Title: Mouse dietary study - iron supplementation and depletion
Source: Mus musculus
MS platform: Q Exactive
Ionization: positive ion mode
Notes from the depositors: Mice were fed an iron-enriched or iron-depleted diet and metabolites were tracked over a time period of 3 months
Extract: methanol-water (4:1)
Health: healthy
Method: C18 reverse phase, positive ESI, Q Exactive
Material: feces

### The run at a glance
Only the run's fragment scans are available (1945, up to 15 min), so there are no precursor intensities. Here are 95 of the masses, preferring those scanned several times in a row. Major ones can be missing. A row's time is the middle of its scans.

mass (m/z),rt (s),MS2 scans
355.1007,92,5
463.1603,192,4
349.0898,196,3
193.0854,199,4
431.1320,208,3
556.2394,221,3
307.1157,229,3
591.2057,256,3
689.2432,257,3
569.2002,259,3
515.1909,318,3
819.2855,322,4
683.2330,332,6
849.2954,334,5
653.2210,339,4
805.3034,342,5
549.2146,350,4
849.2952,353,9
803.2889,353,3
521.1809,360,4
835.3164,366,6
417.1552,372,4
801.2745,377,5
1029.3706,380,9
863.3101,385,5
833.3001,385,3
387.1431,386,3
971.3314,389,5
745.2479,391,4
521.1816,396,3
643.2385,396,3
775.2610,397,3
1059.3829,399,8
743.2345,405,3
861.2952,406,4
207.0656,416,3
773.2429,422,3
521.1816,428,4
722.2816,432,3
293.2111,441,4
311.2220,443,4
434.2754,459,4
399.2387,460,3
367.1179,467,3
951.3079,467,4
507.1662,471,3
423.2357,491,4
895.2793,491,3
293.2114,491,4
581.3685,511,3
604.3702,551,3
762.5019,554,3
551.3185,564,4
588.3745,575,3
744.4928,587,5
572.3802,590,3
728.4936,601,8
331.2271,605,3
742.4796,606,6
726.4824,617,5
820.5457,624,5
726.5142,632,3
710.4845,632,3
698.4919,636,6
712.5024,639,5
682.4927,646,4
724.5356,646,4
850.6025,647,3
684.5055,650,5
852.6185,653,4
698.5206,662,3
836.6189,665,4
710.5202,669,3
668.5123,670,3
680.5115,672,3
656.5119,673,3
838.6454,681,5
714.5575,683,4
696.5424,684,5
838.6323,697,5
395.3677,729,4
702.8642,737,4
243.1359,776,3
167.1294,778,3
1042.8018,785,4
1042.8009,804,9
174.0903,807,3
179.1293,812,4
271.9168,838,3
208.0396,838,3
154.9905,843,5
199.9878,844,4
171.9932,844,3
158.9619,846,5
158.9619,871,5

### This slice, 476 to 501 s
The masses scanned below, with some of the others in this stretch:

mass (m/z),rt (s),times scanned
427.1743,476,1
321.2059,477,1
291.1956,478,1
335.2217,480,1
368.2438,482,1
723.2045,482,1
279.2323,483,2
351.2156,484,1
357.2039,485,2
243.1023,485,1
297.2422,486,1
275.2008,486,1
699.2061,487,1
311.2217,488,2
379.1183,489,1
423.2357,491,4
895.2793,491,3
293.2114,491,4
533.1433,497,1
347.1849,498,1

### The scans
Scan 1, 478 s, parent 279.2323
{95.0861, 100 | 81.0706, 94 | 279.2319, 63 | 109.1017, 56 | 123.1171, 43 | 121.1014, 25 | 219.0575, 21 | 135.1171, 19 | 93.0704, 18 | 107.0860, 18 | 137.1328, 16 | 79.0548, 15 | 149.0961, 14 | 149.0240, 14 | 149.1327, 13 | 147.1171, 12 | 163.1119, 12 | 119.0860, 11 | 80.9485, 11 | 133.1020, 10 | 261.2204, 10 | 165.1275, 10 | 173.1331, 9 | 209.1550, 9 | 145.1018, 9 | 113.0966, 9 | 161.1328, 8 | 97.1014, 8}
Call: C18H30O2, [M+H]+: FA 18:3 or an isomer (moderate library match). Compound class: fatty acid.
Assigned peaks:
  279.2319 = precursor
  209.1550 = C13H21O2+
  163.1119 = C11H15O+
  161.1328 = C12H17+
  149.1327 = C11H17+
  149.0961 = C10H13O+
  147.1171 = C11H15+
  145.1018 = C11H13+
  137.1328 = C10H17+
  135.1171 = C10H15+
  133.1020 = C10H13+
  123.1171 = C9H15+
  121.1014 = C9H13+
  119.0860 = C9H11+
  109.1017 = C8H13+
  107.0860 = C8H11+
  97.1014 = C7H13+
  95.0861 = C7H11+
  93.0704 = C7H9+
  81.0706 = C6H9+
  79.0548 = C6H7+

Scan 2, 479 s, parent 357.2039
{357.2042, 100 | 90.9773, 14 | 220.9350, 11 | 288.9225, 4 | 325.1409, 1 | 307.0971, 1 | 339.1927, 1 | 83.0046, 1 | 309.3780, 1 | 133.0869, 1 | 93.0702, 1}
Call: Best ion formula, uncertain: C20H30NaO4+.

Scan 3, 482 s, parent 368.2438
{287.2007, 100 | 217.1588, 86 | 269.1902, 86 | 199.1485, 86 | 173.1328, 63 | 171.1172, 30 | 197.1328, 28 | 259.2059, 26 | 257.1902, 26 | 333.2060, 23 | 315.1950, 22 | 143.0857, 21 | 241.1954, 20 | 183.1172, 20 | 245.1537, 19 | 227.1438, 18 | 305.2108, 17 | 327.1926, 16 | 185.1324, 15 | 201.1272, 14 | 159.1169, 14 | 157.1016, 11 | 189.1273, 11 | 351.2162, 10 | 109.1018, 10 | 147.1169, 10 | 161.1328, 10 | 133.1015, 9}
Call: Ion C20H34NO5+, likely [M+NH4]+ of C20H30O5; structure open.
Assigned peaks:
  287.2007 = C19H27O2+
  269.1902 = C19H25O+
  259.2059 = C18H27O+
  257.1902 = C18H25O+
  241.1954 = C18H25+
  217.1588 = C15H21O+
  201.1272 = C14H17O+
  199.1485 = C15H19+
  197.1328 = C15H17+
  189.1273 = C13H17O+
  185.1324 = C14H17+
  183.1172 = C14H15+
  173.1328 = C13H17+
  171.1172 = C13H15+
  161.1328 = C12H17+
  159.1169 = C12H15+
  157.1016 = C12H13+
  147.1169 = C11H15+
  143.0857 = C11H11+
  133.1015 = C10H13+
  109.1018 = C8H13+

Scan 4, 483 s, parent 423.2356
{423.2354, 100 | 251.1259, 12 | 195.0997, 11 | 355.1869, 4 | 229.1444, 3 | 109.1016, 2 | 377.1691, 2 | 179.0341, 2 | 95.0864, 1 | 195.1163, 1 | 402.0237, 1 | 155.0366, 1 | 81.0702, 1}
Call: Best ion formula, uncertain: C21H36NaO7+.
Assigned peaks:
  423.2354 = precursor
  251.1259 = C12H20NaO4+
  229.1444 = C12H21O4+
  195.0997 = C9H16NaO3+
  179.0341 = C9H7O4+
  109.1016 = C8H13+
  95.0864 = C7H11+
  81.0702 = C6H9+

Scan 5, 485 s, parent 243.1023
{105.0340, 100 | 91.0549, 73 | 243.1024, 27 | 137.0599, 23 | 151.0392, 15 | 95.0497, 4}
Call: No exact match. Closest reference: 4-Hydroxychalcone, O=C(C=Cc1ccc(O)cc1)c1ccccc1 ([M+H]+ 225.0910), shifted by +18.0106 (+H2O). 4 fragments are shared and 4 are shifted. Ion formula C15H15O3+. The link is tentative.
Assigned peaks:
  243.1024 = precursor
  137.0599 = C8H9O2+
  105.0340 = C7H5O+
  95.0497 = C6H7O+
  91.0549 = C7H7+

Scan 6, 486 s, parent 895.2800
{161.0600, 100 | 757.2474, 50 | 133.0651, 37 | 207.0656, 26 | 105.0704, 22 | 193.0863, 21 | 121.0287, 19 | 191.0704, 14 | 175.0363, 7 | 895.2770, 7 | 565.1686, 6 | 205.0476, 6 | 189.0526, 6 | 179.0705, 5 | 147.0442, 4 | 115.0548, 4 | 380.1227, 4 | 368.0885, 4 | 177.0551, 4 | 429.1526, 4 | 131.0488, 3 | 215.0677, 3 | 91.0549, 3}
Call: Ion C46H48NaO17+, likely [M+Na]+ of C46H48O17; structure open.
Assigned peaks:
  895.2770 = precursor
  757.2474 = C39H42NaO14+
  565.1686 = C28H30NaO11+
  207.0656 = C11H11O4+
  205.0476 = C9H10NaO4+
  193.0863 = C11H13O3+
  191.0704 = C11H11O3+
  189.0526 = C9H10NaO3+
  179.0705 = C10H11O3+
  175.0363 = C8H8NaO3+
  161.0600 = C10H9O2+
  147.0442 = C9H7O2+
  133.0651 = C9H9O+
  121.0287 = C7H5O2+
  115.0548 = C9H7+
  105.0704 = C8H9+

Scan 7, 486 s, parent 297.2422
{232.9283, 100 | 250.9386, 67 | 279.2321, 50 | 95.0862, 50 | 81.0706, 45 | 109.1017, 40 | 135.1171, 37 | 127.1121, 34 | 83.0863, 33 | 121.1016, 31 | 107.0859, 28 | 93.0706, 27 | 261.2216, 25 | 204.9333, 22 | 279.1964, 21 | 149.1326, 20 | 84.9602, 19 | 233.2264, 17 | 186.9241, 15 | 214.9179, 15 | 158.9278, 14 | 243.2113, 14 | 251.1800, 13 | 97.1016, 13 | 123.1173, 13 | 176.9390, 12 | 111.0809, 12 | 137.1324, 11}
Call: Ion formula C18H33O3+; adduct and structure open.
Assigned peaks:
  279.2321 = C18H31O2+
  261.2216 = C18H29O+
  243.2113 = C18H27+
  233.2264 = C17H29+
  149.1326 = C11H17+
  137.1324 = C10H17+
  135.1171 = C10H15+
  127.1121 = C8H15O+
  123.1173 = C9H15+
  121.1016 = C9H13+
  111.0809 = C7H11O+
  109.1017 = C8H13+
  107.0859 = C8H11+
  97.1016 = C7H13+
  95.0862 = C7H11+
  93.0706 = C7H9+
  83.0863 = C6H11+
  81.0706 = C6H9+

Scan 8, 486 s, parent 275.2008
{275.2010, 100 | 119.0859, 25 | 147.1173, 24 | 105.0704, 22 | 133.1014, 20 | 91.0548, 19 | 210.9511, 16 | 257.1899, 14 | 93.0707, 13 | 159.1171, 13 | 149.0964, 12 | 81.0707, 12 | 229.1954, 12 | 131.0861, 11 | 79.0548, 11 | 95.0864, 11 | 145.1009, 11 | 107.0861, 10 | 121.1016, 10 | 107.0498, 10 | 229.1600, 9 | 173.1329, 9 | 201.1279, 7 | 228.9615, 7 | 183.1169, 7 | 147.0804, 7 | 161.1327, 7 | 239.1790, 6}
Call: Ion formula C18H27O2+; adduct and structure open.
Assigned peaks:
  275.2010 = precursor
  257.1899 = C18H25O+
  229.1954 = C17H25+
  229.1600 = C16H21O+
  201.1279 = C14H17O+
  173.1329 = C13H17+
  161.1327 = C12H17+
  159.1171 = C12H15+
  149.0964 = C10H13O+
  147.1173 = C11H15+
  147.0804 = C10H11O+
  145.1009 = C11H13+
  133.1014 = C10H13+
  131.0861 = C10H11+
  121.1016 = C9H13+
  119.0859 = C9H11+
  107.0861 = C8H11+
  107.0498 = C7H7O+
  105.0704 = C8H9+
  95.0864 = C7H11+
  93.0707 = C7H9+
  91.0548 = C7H7+
  81.0707 = C6H9+
  79.0548 = C6H7+

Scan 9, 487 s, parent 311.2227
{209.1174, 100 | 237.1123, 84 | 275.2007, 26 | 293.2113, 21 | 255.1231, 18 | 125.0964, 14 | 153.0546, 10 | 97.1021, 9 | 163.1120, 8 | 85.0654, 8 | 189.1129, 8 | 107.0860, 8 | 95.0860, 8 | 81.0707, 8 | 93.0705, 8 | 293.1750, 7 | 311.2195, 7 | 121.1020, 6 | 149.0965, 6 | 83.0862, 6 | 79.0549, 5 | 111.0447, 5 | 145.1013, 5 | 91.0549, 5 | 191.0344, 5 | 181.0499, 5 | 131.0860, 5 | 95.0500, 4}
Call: Ion formula C18H31O4+; adduct and structure open.
Assigned peaks:
  311.2195 = precursor
  293.2113 = C18H29O3+
  275.2007 = C18H27O2+
  209.1174 = C12H17O3+
  189.1129 = C9H17O4+
  163.1120 = C11H15O+
  153.0546 = C8H9O3+
  149.0965 = C10H13O+
  145.1013 = C11H13+
  131.0860 = C10H11+
  125.0964 = C8H13O+
  121.1020 = C9H13+
  111.0447 = C6H7O2+
  107.0860 = C8H11+
  97.1021 = C7H13+
  95.0860 = C7H11+
  95.0500 = C6H7O+
  93.0705 = C7H9+
  91.0549 = C7H7+
  85.0654 = C5H9O+
  83.0862 = C6H11+
  81.0707 = C6H9+
  79.0549 = C6H7+

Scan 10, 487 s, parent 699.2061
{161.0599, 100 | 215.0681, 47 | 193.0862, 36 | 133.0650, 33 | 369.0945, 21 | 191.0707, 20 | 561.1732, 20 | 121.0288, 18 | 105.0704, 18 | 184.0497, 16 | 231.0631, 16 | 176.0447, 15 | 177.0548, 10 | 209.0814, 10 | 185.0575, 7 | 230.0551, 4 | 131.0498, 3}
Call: Tentatively COc1cc(C(O)C(COC(=O)c2ccc(O)cc2)Oc2c(OC)cc(C=CCOC(=O)c3ccc(O)cc3)cc2OC)cc(OC)c1O or a related isomer (C36H36O13, [M+Na]+).
Assigned peaks:
  561.1732 = C29H30NaO10+
  369.0945 = C18H18NaO7+
  231.0631 = C11H12NaO4+
  215.0681 = C11H12NaO3+
  209.0814 = C11H13O4+
  193.0862 = C11H13O3+
  191.0707 = C11H11O3+
  185.0575 = C10H10NaO2+
  184.0497 = C10H9NaO2+•
  177.0548 = C10H9O3+
  176.0447 = C8H9NaO3+•
  161.0599 = C10H9O2+
  133.0650 = C9H9O+
  121.0288 = C7H5O2+
  105.0704 = C8H9+
Chance of each structure for C36H36O13 [M+Na]+:
  COc1cc(C(O)C(COC(=O)c2ccc(O)cc2)Oc2c(OC)cc(C=CCOC(=O)c3ccc(O)cc3)cc2OC)cc(OC)c1O: 0.25
  Quiquelignan f, COc1ccc(C(O)C(COC(=O)c2ccc(O)cc2)Oc2c(OC)cc(C=CCOC(=O)c3ccc(O)cc3)cc2OC)c(OC)c1O: 0.10
  none of these: 0.65

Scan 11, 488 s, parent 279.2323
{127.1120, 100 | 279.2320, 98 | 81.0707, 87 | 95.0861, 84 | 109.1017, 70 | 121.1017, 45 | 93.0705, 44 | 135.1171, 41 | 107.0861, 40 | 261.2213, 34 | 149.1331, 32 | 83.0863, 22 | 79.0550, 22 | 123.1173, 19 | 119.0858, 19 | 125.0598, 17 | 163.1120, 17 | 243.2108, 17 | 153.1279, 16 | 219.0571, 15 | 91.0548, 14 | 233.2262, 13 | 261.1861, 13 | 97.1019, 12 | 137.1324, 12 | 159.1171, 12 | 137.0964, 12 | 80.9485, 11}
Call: Ion formula C18H31O2+; adduct and structure open. Likely class: Fatty Acyls.
Assigned peaks:
  279.2320 = precursor
  261.2213 = C18H29O+
  243.2108 = C18H27+
  233.2262 = C17H29+
  163.1120 = C11H15O+
  153.1279 = C10H17O+
  149.1331 = C11H17+
  137.1324 = C10H17+
  137.0964 = C9H13O+
  135.1171 = C10H15+
  127.1120 = C8H15O+
  125.0598 = C7H9O2+
  123.1173 = C9H15+
  121.1017 = C9H13+
  119.0858 = C9H11+
  109.1017 = C8H13+
  107.0861 = C8H11+
  97.1019 = C7H13+
  95.0861 = C7H11+
  93.0705 = C7H9+
  91.0548 = C7H7+
  83.0863 = C6H11+
  81.0707 = C6H9+
  79.0550 = C6H7+

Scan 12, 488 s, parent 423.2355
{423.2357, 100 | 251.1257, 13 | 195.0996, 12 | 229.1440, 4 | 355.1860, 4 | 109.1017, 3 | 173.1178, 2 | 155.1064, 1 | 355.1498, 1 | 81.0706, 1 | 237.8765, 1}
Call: Best ion formula, uncertain: C21H36NaO7+.
Assigned peaks:
  423.2357 = precursor
  251.1257 = C12H20NaO4+
  229.1440 = C12H21O4+
  195.0996 = C9H16NaO3+
  173.1178 = C9H17O3+
  155.1064 = C9H15O2+
  109.1017 = C8H13+
  81.0706 = C6H9+

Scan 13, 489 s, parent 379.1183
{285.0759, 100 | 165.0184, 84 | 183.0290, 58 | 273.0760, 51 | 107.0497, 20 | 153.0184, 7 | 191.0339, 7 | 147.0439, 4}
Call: Ion formula C22H19O6+; adduct and structure open.
Assigned peaks:
  285.0759 = C16H13O5+
  273.0760 = C15H13O5+
  191.0339 = C10H7O4+
  183.0290 = C8H7O5+
  165.0184 = C8H5O4+
  153.0184 = C7H5O4+
  147.0439 = C9H7O2+
  107.0497 = C7H7O+

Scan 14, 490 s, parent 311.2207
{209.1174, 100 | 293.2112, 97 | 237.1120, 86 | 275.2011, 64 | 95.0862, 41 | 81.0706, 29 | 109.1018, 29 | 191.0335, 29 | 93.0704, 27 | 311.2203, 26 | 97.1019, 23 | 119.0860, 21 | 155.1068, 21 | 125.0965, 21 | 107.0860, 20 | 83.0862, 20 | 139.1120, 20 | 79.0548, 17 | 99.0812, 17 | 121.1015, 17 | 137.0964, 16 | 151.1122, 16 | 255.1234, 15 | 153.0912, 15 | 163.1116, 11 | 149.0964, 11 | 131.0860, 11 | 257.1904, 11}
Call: Ion formula C18H31O4+; adduct and structure open. Likely class: Fatty Acyls.
Assigned peaks:
  311.2203 = precursor
  293.2112 = C18H29O3+
  275.2011 = C18H27O2+
  257.1904 = C18H25O+
  209.1174 = C12H17O3+
  163.1116 = C11H15O+
  155.1068 = C9H15O2+
  153.0912 = C9H13O2+
  151.1122 = C10H15O+
  149.0964 = C10H13O+
  139.1120 = C9H15O+
  137.0964 = C9H13O+
  131.0860 = C10H11+
  125.0965 = C8H13O+
  121.1015 = C9H13+
  119.0860 = C9H11+
  109.1018 = C8H13+
  107.0860 = C8H11+
  99.0812 = C6H11O+
  97.1019 = C7H13+
  95.0862 = C7H11+
  93.0704 = C7H9+
  83.0862 = C6H11+
  81.0706 = C6H9+
  79.0548 = C6H7+

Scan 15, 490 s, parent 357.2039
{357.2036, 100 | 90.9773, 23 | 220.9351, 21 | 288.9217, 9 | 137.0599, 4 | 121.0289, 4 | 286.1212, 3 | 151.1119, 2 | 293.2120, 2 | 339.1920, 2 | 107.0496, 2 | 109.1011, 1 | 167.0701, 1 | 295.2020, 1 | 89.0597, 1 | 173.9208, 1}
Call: By mass alone: 151.1119 C10H15O+, 109.1011 C8H13+, 107.0496 C7H7O+, 89.0597 C4H9O2+.

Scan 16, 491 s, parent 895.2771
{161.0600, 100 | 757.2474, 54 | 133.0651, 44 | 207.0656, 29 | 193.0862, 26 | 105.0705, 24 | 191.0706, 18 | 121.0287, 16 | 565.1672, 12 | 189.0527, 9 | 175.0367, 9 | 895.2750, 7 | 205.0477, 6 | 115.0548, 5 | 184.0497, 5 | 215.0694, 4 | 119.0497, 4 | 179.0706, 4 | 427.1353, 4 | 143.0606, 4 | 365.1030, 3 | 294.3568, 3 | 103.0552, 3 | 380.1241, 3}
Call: Ion C46H48NaO17+, likely [M+Na]+ of C46H48O17; structure open.
Assigned peaks:
  895.2750 = precursor
  757.2474 = C39H42NaO14+
  207.0656 = C11H11O4+
  205.0477 = C9H10NaO4+
  193.0862 = C11H13O3+
  191.0706 = C11H11O3+
  189.0527 = C9H10NaO3+
  175.0367 = C8H8NaO3+
  161.0600 = C10H9O2+
  133.0651 = C9H9O+
  121.0287 = C7H5O2+
  115.0548 = C9H7+
  105.0705 = C8H9+

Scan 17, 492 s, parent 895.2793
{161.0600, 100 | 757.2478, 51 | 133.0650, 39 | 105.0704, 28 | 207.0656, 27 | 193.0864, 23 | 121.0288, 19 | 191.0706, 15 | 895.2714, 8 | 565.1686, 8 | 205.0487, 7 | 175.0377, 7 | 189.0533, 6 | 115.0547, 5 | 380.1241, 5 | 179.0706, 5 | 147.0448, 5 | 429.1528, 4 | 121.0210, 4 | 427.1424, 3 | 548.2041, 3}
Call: Ion C46H48NaO17+, likely [M+Na]+ of C46H48O17; structure open.
Assigned peaks:
  895.2714 = precursor
  757.2478 = C39H42NaO14+
  565.1686 = C28H30NaO11+
  207.0656 = C11H11O4+
  205.0487 = C9H10NaO4+
  193.0864 = C11H13O3+
  191.0706 = C11H11O3+
  189.0533 = C9H10NaO3+
  179.0706 = C10H11O3+
  175.0377 = C8H8NaO3+
  161.0600 = C10H9O2+
  147.0448 = C9H7O2+
  133.0650 = C9H9O+
  121.0288 = C7H5O2+
  115.0547 = C9H7+
  105.0704 = C8H9+

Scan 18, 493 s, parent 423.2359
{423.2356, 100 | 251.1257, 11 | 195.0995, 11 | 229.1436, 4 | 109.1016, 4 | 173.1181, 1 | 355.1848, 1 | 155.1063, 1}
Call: Best ion formula, uncertain: C21H36NaO7+.
Assigned peaks:
  423.2356 = precursor
  251.1257 = C12H20NaO4+
  229.1436 = C12H21O4+
  195.0995 = C9H16NaO3+
  173.1181 = C9H17O3+
  155.1063 = C9H15O2+
  109.1016 = C8H13+

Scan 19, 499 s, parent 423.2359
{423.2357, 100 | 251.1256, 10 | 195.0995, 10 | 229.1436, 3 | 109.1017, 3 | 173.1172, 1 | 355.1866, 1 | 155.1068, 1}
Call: Best ion formula, uncertain: C21H36NaO7+.
Assigned peaks:
  423.2357 = precursor
  251.1256 = C12H20NaO4+
  229.1436 = C12H21O4+
  195.0995 = C9H16NaO3+
  173.1172 = C9H17O3+
  155.1068 = C9H15O2+
  109.1017 = C8H13+

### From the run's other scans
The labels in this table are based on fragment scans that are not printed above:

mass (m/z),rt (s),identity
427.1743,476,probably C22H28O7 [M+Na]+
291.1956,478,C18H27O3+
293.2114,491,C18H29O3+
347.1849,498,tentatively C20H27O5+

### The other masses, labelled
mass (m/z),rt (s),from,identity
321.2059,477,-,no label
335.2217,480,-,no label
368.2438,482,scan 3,probably C20H30O5 [M+NH4]+
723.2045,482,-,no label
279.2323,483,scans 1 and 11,"tentatively FA 18:3 or an isomer, C18H30O2 [M+H]+"
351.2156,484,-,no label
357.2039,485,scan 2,tentatively C20H30NaO4+
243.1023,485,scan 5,C15H15O3+
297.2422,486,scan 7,C18H33O3+
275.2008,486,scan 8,C18H27O2+
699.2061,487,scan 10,"tentatively COc1cc(C(O)C(COC(=O)c2ccc(O)cc2)Oc2c(OC)cc(C=CCOC(=O)c3ccc(O)cc3)cc2OC)cc(OC)c1O or an isomer, C36H36O13 [M+Na]+"
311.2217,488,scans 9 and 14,C18H31O4+
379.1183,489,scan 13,C22H19O6+
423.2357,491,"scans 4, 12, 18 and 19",tentatively C21H36NaO7+
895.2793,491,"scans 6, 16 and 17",probably C46H48O17 [M+Na]+
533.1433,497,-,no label